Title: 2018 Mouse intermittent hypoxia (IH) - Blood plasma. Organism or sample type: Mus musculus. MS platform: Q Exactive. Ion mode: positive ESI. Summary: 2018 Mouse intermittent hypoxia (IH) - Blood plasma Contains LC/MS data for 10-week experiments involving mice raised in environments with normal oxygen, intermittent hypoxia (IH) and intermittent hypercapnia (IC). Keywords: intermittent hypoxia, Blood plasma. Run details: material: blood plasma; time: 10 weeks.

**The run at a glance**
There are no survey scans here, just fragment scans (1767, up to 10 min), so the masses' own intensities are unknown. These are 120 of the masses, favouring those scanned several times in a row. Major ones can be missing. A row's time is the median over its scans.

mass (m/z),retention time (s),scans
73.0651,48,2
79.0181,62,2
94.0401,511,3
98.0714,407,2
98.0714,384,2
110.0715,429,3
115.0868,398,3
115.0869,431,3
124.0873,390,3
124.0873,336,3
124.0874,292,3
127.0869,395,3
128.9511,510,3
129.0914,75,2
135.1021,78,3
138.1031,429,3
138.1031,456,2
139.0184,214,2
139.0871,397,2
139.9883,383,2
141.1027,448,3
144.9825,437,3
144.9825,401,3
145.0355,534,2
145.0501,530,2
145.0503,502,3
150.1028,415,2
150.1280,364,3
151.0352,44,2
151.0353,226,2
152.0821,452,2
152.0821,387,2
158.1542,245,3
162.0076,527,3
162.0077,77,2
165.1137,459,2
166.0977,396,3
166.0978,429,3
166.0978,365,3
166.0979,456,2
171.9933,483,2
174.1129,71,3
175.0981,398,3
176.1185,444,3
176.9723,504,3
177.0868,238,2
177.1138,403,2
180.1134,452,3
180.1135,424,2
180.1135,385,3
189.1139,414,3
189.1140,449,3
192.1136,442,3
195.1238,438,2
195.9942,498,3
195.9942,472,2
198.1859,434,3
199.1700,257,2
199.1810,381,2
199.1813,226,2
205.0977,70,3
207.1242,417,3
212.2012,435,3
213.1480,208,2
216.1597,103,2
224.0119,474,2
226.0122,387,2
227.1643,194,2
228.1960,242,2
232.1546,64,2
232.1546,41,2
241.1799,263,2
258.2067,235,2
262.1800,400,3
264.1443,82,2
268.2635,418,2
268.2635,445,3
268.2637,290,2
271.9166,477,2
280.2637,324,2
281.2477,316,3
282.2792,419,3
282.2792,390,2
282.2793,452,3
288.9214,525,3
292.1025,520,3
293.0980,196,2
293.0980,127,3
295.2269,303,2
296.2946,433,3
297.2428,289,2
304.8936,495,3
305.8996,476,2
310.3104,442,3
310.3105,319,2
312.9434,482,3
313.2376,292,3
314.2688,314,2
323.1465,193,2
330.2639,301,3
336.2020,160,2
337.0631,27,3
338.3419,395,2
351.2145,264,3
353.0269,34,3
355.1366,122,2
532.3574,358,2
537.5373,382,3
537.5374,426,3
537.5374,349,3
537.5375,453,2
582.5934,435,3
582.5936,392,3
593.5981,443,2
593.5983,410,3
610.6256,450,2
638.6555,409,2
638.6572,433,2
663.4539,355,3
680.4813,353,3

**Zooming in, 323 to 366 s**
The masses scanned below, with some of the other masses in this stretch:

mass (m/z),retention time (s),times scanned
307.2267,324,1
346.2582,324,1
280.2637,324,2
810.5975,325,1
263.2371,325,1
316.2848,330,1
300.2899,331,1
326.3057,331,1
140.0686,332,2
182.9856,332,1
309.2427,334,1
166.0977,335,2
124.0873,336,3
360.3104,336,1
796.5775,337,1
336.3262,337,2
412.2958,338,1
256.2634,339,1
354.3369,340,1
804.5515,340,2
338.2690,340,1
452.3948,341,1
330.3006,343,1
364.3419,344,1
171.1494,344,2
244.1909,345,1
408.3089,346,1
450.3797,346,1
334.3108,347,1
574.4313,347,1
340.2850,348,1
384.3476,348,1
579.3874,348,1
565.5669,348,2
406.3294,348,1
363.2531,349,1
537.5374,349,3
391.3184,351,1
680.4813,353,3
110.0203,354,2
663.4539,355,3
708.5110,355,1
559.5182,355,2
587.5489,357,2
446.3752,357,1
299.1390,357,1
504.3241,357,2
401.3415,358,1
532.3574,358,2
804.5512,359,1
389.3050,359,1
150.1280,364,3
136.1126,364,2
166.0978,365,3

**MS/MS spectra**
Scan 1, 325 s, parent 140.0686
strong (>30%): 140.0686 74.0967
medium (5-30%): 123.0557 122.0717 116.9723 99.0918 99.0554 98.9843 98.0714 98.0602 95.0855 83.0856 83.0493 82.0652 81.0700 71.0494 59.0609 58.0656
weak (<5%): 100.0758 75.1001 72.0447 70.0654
Tentative composition C5H11NNaO2+. The call may need more than this one scan.

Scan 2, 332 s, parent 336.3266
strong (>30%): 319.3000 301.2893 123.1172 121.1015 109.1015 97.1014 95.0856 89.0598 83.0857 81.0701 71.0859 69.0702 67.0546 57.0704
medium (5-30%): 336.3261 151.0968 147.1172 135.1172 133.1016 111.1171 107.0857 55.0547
A weak lead: FA 22:2 amide, C22H41NO, [M+H]+.
Peaks:
336.3261 precursor
319.3000 C22H39O+ (loss of NH3)
301.2893 C22H37+ (loss of H2O + NH3)
147.1172 C11H15+
135.1172 C10H15+
133.1016 C10H13+
123.1172 C9H15+
121.1015 C9H13+
111.1171 C8H15+
109.1015 C8H13+
107.0857 C8H11+
97.1014 C7H13+
95.0856 C7H11+
83.0857 C6H11+
81.0701 C6H9+
71.0859 C5H11+
69.0702 C5H9+
67.0546 C5H7+
57.0704 C4H9+
55.0547 C4H7+

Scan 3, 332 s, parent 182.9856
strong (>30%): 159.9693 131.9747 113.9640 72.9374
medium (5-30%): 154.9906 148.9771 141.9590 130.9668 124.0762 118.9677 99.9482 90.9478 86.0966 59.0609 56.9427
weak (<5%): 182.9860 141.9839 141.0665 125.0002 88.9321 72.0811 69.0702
Reads as inorganic or metal-containing ion.

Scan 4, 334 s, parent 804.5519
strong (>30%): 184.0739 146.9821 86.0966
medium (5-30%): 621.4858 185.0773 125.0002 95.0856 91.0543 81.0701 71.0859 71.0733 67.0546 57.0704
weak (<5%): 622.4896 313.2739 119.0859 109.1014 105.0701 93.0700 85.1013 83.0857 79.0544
Tentative composition C44H80NNaO8P+.
Peaks:
313.2739 C19H37O3+
146.9821 C2H5NaO4P+
119.0859 C9H11+
105.0701 C8H9+
95.0856 C7H11+
91.0543 C7H7+
86.0966 C5H12N+
85.1013 C6H13+
81.0701 C6H9+
79.0544 C6H7+
71.0859 C5H11+
67.0546 C5H7+
57.0704 C4H9+

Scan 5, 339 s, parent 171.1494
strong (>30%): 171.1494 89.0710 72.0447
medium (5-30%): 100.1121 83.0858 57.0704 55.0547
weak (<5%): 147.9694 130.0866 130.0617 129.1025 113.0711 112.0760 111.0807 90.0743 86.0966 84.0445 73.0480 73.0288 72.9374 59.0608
C9H19N2O+; most likely C9H18N2O as [M+H]+. No structure assigned.
Peaks:
171.1494 precursor
100.1121 C6H14N+ (loss of C3H5NO)
89.0710 C3H9N2O+ (loss of C6H10)
83.0858 C6H11+ (loss of C3H8N2O)
72.0447 C3H6NO+ (loss of C6H13N)
59.0608 C2H7N2+
57.0704 C4H9+
55.0547 C4H7+
Chance of each structure for C9H18N2O [M+H]+:
3-Cyclohexyl-1,1-dimethylurea, CN(C)C(=O)NC1CCCCC1: 27%
none of these: 73%

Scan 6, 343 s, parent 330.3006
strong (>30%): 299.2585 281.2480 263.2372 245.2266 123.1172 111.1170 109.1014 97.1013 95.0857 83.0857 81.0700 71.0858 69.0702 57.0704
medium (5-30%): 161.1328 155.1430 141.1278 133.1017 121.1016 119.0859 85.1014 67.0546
C19H40NO3+; most likely C19H36O3 as [M+NH4]+. No structure assigned.
Peaks:
299.2585 C18H35O3+ (loss of CH5N)
281.2480 C18H33O2+
263.2372 C18H31O+
245.2266 C18H29+
161.1328 C12H17+
155.1430 C10H19O+
141.1278 C9H17O+
133.1017 C10H13+
123.1172 C9H15+
121.1016 C9H13+
119.0859 C9H11+
111.1170 C8H15+
109.1014 C8H13+
97.1013 C7H13+
95.0857 C7H11+
85.1014 C6H13+
83.0857 C6H11+
81.0700 C6H9+
71.0858 C5H11+
69.0702 C5H9+
67.0546 C5H7+
57.0704 C4H9+

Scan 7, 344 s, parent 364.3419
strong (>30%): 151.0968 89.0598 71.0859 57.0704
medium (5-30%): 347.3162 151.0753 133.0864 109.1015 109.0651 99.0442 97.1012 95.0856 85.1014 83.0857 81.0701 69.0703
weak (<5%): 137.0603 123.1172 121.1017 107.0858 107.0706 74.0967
[M+NH4]+ of C20H42O4; a weak lead is 2-[2-(2-tetradecoxyethoxy)ethoxy]ethanol, CCCCCCCCCCCCCCOCCOCCOCCO or something close to it.
Peaks:
347.3162 C20H43O4+ (loss of NH3)
151.0968 C6H15O4+
123.1172 C9H15+
121.1017 C9H13+
109.1015 C8H13+
109.0651 C7H9O+
107.0858 C8H11+
107.0706 C4H11O3+
99.0442 C5H7O2+
97.1012 C7H13+
95.0856 C7H11+
85.1014 C6H13+
83.0857 C6H11+
81.0701 C6H9+
71.0859 C5H11+
69.0703 C5H9+
57.0704 C4H9+

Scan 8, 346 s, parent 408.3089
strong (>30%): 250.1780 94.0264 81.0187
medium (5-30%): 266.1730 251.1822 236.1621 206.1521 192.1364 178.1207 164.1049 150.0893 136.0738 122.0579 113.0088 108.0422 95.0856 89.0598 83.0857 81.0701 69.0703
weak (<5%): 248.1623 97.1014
By mass alone: 95.0856 C7H11+, 89.0598 C4H9O2+, 83.0857 C6H11+, 81.0701 C6H9+, 69.0703 C5H9+. Formula: undetermined. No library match.

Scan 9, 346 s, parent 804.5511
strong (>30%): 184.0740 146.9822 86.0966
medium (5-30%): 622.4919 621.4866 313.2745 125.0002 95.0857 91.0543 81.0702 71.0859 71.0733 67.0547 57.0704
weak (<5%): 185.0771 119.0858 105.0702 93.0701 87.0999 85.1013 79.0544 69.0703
Tentative composition C44H80NNaO8P+.
Peaks:
622.4919 C35H70NNaO4P+
313.2745 C19H37O3+
146.9822 C2H5NaO4P+
119.0858 C9H11+
95.0857 C7H11+
91.0543 C7H7+
86.0966 C5H12N+
81.0702 C6H9+
71.0859 C5H11+
67.0547 C5H7+
57.0704 C4H9+

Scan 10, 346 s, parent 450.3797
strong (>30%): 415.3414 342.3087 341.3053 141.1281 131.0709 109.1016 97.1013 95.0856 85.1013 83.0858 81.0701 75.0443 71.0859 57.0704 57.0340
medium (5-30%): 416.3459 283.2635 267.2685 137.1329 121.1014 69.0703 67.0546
[M+NH4]+ of C24H48O6; a weak lead is 3-(2,3-Dihydroxypropoxy)-2-hydroxypropyl stearate, CCCCCCCCCCCCCCCCCC(=O)OCC(O)COCC(O)CO or something close to it.
Peaks:
415.3414 C24H47O5+ (loss of H2O + NH3)
341.3053 C21H41O3+
141.1281 C9H17O+
137.1329 C10H17+
131.0709 C6H11O3+
121.1014 C9H13+
109.1016 C8H13+
97.1013 C7H13+
95.0856 C7H11+
85.1013 C6H13+
83.0858 C6H11+
81.0701 C6H9+
75.0443 C3H7O2+
71.0859 C5H11+
69.0703 C5H9+
67.0546 C5H7+
57.0704 C4H9+
57.0340 C3H5O+

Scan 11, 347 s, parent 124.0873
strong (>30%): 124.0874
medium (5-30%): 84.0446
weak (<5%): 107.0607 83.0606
Ion formula C6H10N3+; adduct and structure open. Class: Diazines.
Peaks:
124.0874 precursor
107.0607 C6H7N2+ (loss of NH3)
83.0606 C4H7N2+ (loss of C2H3N)

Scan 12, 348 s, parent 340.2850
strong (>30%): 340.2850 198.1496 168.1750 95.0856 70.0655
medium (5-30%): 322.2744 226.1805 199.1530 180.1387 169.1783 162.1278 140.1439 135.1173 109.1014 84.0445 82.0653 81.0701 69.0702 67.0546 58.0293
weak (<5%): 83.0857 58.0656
Ion formula C20H38NO3+; adduct and structure open.
Peaks:
340.2850 precursor
322.2744 C20H36NO2+ (loss of H2O)
226.1805 C13H24NO2+
198.1496 C11H20NO2+
180.1387 C11H18NO+
168.1750 C11H22N+
162.1278 C11H16N+
140.1439 C9H18N+
135.1173 C10H15+
109.1014 C8H13+
95.0856 C7H11+
84.0445 C4H6NO+
83.0857 C6H11+
82.0653 C5H8N+
81.0701 C6H9+
70.0655 C4H8N+
69.0702 C5H9+
67.0546 C5H7+
58.0656 C3H8N+
58.0293 C2H4NO+

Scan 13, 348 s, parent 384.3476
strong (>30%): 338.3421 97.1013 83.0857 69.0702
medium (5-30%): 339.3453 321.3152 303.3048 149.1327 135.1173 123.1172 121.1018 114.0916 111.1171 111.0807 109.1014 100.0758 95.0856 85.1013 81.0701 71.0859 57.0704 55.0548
C23H46NO3+; most likely C23H45NO3 as [M+H]+. No structure assigned.
Peaks:
338.3421 C22H44NO+ (loss of CH2O2)
321.3152 C22H41O+ (loss of CH5NO2)
303.3048 C22H39+
149.1327 C11H17+
135.1173 C10H15+
123.1172 C9H15+
121.1018 C9H13+
114.0916 C6H12NO+
111.1171 C8H15+
111.0807 C7H11O+
109.1014 C8H13+
100.0758 C5H10NO+
97.1013 C7H13+
95.0856 C7H11+
85.1013 C6H13+
83.0857 C6H11+
81.0701 C6H9+
71.0859 C5H11+
69.0702 C5H9+
57.0704 C4H9+
55.0548 C4H7+

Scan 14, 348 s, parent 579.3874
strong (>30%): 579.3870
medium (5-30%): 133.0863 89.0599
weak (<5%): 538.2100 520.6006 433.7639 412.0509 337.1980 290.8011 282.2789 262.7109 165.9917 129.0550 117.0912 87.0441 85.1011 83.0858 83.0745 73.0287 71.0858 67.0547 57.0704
C31H56NaO8+; most likely C31H56O8 as [M+Na]+. No structure assigned. This ion alone may not settle the call.
Peaks:
579.3870 precursor
337.1980 C17H30NaO5+
129.0550 C6H9O3+
117.0912 C6H13O2+
87.0441 C4H7O2+
85.1011 C6H13+
83.0858 C6H11+
73.0287 C3H5O2+
71.0858 C5H11+
67.0547 C5H7+
57.0704 C4H9+

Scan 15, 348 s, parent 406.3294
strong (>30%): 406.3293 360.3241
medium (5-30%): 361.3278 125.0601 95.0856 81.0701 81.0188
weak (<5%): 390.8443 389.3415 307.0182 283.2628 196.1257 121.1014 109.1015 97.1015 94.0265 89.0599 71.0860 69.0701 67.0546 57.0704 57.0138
Elutes with scan 13, and the two masses fit one molecule, C23H45NO3, as [M+H]+ there and [M+Na]+ here. So this ion is probably C23H45NNaO3+.
Peaks:
406.3293 precursor
360.3241 C22H43NNaO+ (loss of CH2O2)
283.2628 C18H35O2+
125.0601 C7H9O2+
121.1014 C9H13+
109.1015 C8H13+
95.0856 C7H11+
81.0701 C6H9+
67.0546 C5H7+
57.0704 C4H9+

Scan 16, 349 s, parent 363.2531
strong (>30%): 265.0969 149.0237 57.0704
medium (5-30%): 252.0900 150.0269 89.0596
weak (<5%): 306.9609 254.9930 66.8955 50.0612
[M+H]+ of C22H34O4; a weak lead is Diheptyl phthalate, CCCCCCCOC(=O)c1ccccc1C(=O)OCCCCCCC or something close to it. Class: Benzene and substituted derivatives.
Peaks:
149.0237 C8H5O3+
57.0704 C4H9+

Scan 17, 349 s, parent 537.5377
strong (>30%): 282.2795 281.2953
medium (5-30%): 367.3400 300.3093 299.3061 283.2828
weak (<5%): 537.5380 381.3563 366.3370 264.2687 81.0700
[M+H]+ of C34H68N2O2; a weak lead is N-[2-(hexadecanoylamino)ethyl]hexadecanamide, CCCCCCCCCCCCCCCC(=O)NCCNC(=O)CCCCCCCCCCCCCCC or something close to it. Class: Fatty Acyls.
Peaks:
537.5380 precursor
366.3370 C23H44NO2+
299.3061 C18H39N2O+
282.2795 C18H36NO+
281.2953 C18H37N2+
264.2687 C18H34N+
81.0700 C6H9+

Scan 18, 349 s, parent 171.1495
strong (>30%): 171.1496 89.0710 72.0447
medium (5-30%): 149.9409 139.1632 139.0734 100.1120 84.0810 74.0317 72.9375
Tentatively 3-Cyclohexyl-1,1-dimethylurea, CN(C)C(=O)NC1CCCCC1 (C9H18N2O, [M+H]+).
Peaks:
171.1496 precursor
100.1120 C6H14N+ (loss of C3H5NO)
89.0710 C3H9N2O+ (loss of C6H10)
84.0810 C5H10N+ (loss of C4H9NO)
72.0447 C3H6NO+ (loss of C6H13N)
Chance of each structure for C9H18N2O [M+H]+:
3-Cyclohexyl-1,1-dimethylurea, CN(C)C(=O)NC1CCCCC1: 55%
none of these: 45%

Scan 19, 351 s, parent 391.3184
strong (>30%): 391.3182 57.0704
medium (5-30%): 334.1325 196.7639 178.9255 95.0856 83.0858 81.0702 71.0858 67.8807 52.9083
Tentative composition C23H44NaO3+.
Peaks:
391.3182 precursor
95.0856 C7H11+
83.0858 C6H11+
81.0702 C6H9+
71.0858 C5H11+
57.0704 C4H9+
Chance of each structure for C23H44O3 [M+Na]+:
Methyl 13-oxodocosanoate, CCCCCCCCCC(=O)CCCCCCCCCCCC(=O)OC: 17%
methyl 11-oxodocosanoate, CCCCCCCCCCCC(=O)CCCCCCCCCC(=O)OC: 7%
methyl 12-oxodocosanoate, CCCCCCCCCCC(=O)CCCCCCCCCCC(=O)OC: 5%
methyl 15-oxodocosanoate, CCCCCCCC(=O)CCCCCCCCCCCCCC(=O)OC: 5%
methyl 14-oxodocosanoate, CCCCCCCCC(=O)CCCCCCCCCCCCC(=O)OC: 5%
none of these: 61%

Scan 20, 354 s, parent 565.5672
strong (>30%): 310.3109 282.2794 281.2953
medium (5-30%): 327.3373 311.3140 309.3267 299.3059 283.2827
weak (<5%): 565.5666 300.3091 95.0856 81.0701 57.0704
[M+H]+ of C36H72N2O2; probably N-[2-(hexadecanoylamino)ethyl]octadecanamide, CCCCCCCCCCCCCCCCCC(=O)NCCNC(=O)CCCCCCCCCCCCCCC or a near isomer.
Peaks:
565.5666 precursor
327.3373 C20H43N2O+
310.3109 C20H40NO+
309.3267 C20H41N2+
299.3059 C18H39N2O+
282.2794 C18H36NO+
281.2953 C18H37N2+

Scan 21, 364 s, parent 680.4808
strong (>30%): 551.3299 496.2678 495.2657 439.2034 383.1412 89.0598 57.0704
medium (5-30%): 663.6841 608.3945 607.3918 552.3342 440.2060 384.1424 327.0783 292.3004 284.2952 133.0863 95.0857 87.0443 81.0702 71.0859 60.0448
Tentatively Tris(2,4-di-tert-butylphenyl)phosphate, CC(C)(C)c1ccc(OP(=O)(Oc2ccc(C(C)(C)C)cc2C(C)(C)C)Oc2ccc(C(C)(C)C)cc2C(C)(C)C)c(C(C)(C)C)c1 (C42H63O4P, [M+NH4]+). Class: Organic phosphoric acids and derivatives.
Peaks:
607.3918 C38H56O4P+ (loss of C4H11N)
551.3299 C34H48O4P+
495.2657 C30H40O4P+
439.2034 C26H32O4P+
383.1412 C22H24O4P+
327.0783 C18H16O4P+
292.3004 C20H38N+
284.2952 C18H38NO+
95.0857 C7H11+
81.0702 C6H9+
71.0859 C5H11+
57.0704 C4H9+
Chance of each structure for C42H63O4P [M+NH4]+:
Tris(2,4-di-tert-butylphenyl)phosphate, CC(C)(C)c1ccc(OP(=O)(Oc2ccc(C(C)(C)C)cc2C(C)(C)C)Oc2ccc(C(C)(C)C)cc2C(C)(C)C)c(C(C)(C)C)c1: 53%
tris(3,5-ditert-butylphenyl) phosphate, CC(C)(C)c1cc(OP(=O)(Oc2cc(C(C)(C)C)cc(C(C)(C)C)c2)Oc2cc(C(C)(C)C)cc(C(C)(C)C)c2)cc(C(C)(C)C)c1: 6%
none of these: 41%

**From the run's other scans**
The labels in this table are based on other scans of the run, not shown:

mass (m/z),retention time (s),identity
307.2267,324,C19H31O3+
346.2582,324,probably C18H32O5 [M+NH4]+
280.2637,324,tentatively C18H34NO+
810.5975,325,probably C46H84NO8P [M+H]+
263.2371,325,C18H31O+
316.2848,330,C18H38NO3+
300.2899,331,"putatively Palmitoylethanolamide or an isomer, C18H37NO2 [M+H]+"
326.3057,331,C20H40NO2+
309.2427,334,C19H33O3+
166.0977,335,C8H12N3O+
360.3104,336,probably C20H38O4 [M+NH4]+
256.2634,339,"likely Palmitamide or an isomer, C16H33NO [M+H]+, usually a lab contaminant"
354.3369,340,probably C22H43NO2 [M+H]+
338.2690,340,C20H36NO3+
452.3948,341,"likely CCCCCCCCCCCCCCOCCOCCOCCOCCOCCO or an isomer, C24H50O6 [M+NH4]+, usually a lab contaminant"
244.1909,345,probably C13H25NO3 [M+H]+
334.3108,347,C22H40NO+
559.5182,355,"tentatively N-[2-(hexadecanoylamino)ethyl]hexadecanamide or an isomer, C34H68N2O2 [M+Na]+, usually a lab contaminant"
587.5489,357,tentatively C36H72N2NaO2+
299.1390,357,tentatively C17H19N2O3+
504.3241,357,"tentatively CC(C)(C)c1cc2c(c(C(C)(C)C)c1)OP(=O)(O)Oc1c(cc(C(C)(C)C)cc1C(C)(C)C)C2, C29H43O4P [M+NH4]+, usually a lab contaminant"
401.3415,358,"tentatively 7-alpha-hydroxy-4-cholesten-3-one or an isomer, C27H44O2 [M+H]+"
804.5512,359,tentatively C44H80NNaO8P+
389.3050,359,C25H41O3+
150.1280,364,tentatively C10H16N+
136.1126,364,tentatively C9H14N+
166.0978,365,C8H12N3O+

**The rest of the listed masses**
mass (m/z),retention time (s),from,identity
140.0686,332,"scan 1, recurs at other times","tentatively C5H11NNaO2+ (perhaps background, or a peak's tail)"
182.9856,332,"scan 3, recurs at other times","probably an inorganic or metal-containing ion (perhaps background, or a peak's tail)"
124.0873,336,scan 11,C6H10N3+
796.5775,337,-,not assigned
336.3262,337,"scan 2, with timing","tentatively FA 22:2 amide, C22H41NO [M+H]+, usually a lab contaminant, though it may just be [M+H-H2O]+ of the molecule that gives 354.3369 (C22H43NO2)"
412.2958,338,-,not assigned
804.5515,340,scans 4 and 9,tentatively C44H80NNaO8P+
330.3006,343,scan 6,probably C19H36O3 [M+NH4]+
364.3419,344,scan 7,"tentatively 2-[2-(2-tetradecoxyethoxy)ethoxy]ethanol or an isomer, C20H42O4 [M+NH4]+, usually a lab contaminant"
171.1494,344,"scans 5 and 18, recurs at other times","tentatively 3-Cyclohexyl-1,1-dimethylurea, C9H18N2O [M+H]+ (perhaps background, or a peak's tail)"
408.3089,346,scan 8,not assigned
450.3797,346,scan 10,"tentatively 3-(2,3-Dihydroxypropoxy)-2-hydroxypropyl stearate or an isomer, C24H48O6 [M+NH4]+, usually a lab contaminant"
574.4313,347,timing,probably [M+NH4]+ of the molecule that gives 579.3874 (C31H56O8)
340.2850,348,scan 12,C20H38NO3+
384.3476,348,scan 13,probably C23H45NO3 [M+H]+
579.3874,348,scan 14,probably C31H56O8 [M+Na]+
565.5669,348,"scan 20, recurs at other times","likely N-[2-(hexadecanoylamino)ethyl]octadecanamide or an isomer, C36H72N2O2 [M+H]+, usually a lab contaminant (perhaps background, or a peak's tail)"
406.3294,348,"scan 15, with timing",probably [M+Na]+ of the molecule that gives 384.3476 (C23H45NO3)
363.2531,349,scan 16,"tentatively Diheptyl phthalate or an isomer, C22H34O4 [M+H]+, usually a lab contaminant"
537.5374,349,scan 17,"tentatively N-[2-(hexadecanoylamino)ethyl]hexadecanamide or an isomer, C34H68N2O2 [M+H]+, usually a lab contaminant"
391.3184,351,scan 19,tentatively C23H44NaO3+
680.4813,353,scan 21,"tentatively Tris(2,4-di-tert-butylphenyl)phosphate, C42H63O4P [M+NH4]+, usually a lab contaminant"
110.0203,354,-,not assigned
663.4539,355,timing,"probably [M+H]+ of the molecule that gives 680.4813 (tentatively Tris(2,4-di-tert-butylphenyl)phosphate), usually a lab contaminant"
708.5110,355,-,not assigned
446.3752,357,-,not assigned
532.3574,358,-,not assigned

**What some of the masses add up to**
- At 348 s, 2 masses probably come from one molecule, C23H45NO3: 384.3476 [M+H]+ and 406.3294 [M+Na]+.
- At 348 s, 2 masses probably come from one molecule, C31H56O8: 579.3874 [M+Na]+ and 574.4313 [M+NH4]+.
- At 353 s, 2 masses probably come from one molecule, tentatively Tris(2,4-di-tert-butylphenyl)phosphate (C42H63O4P), usually a lab contaminant: 680.4813 [M+NH4]+ and 663.4539 [M+H]+.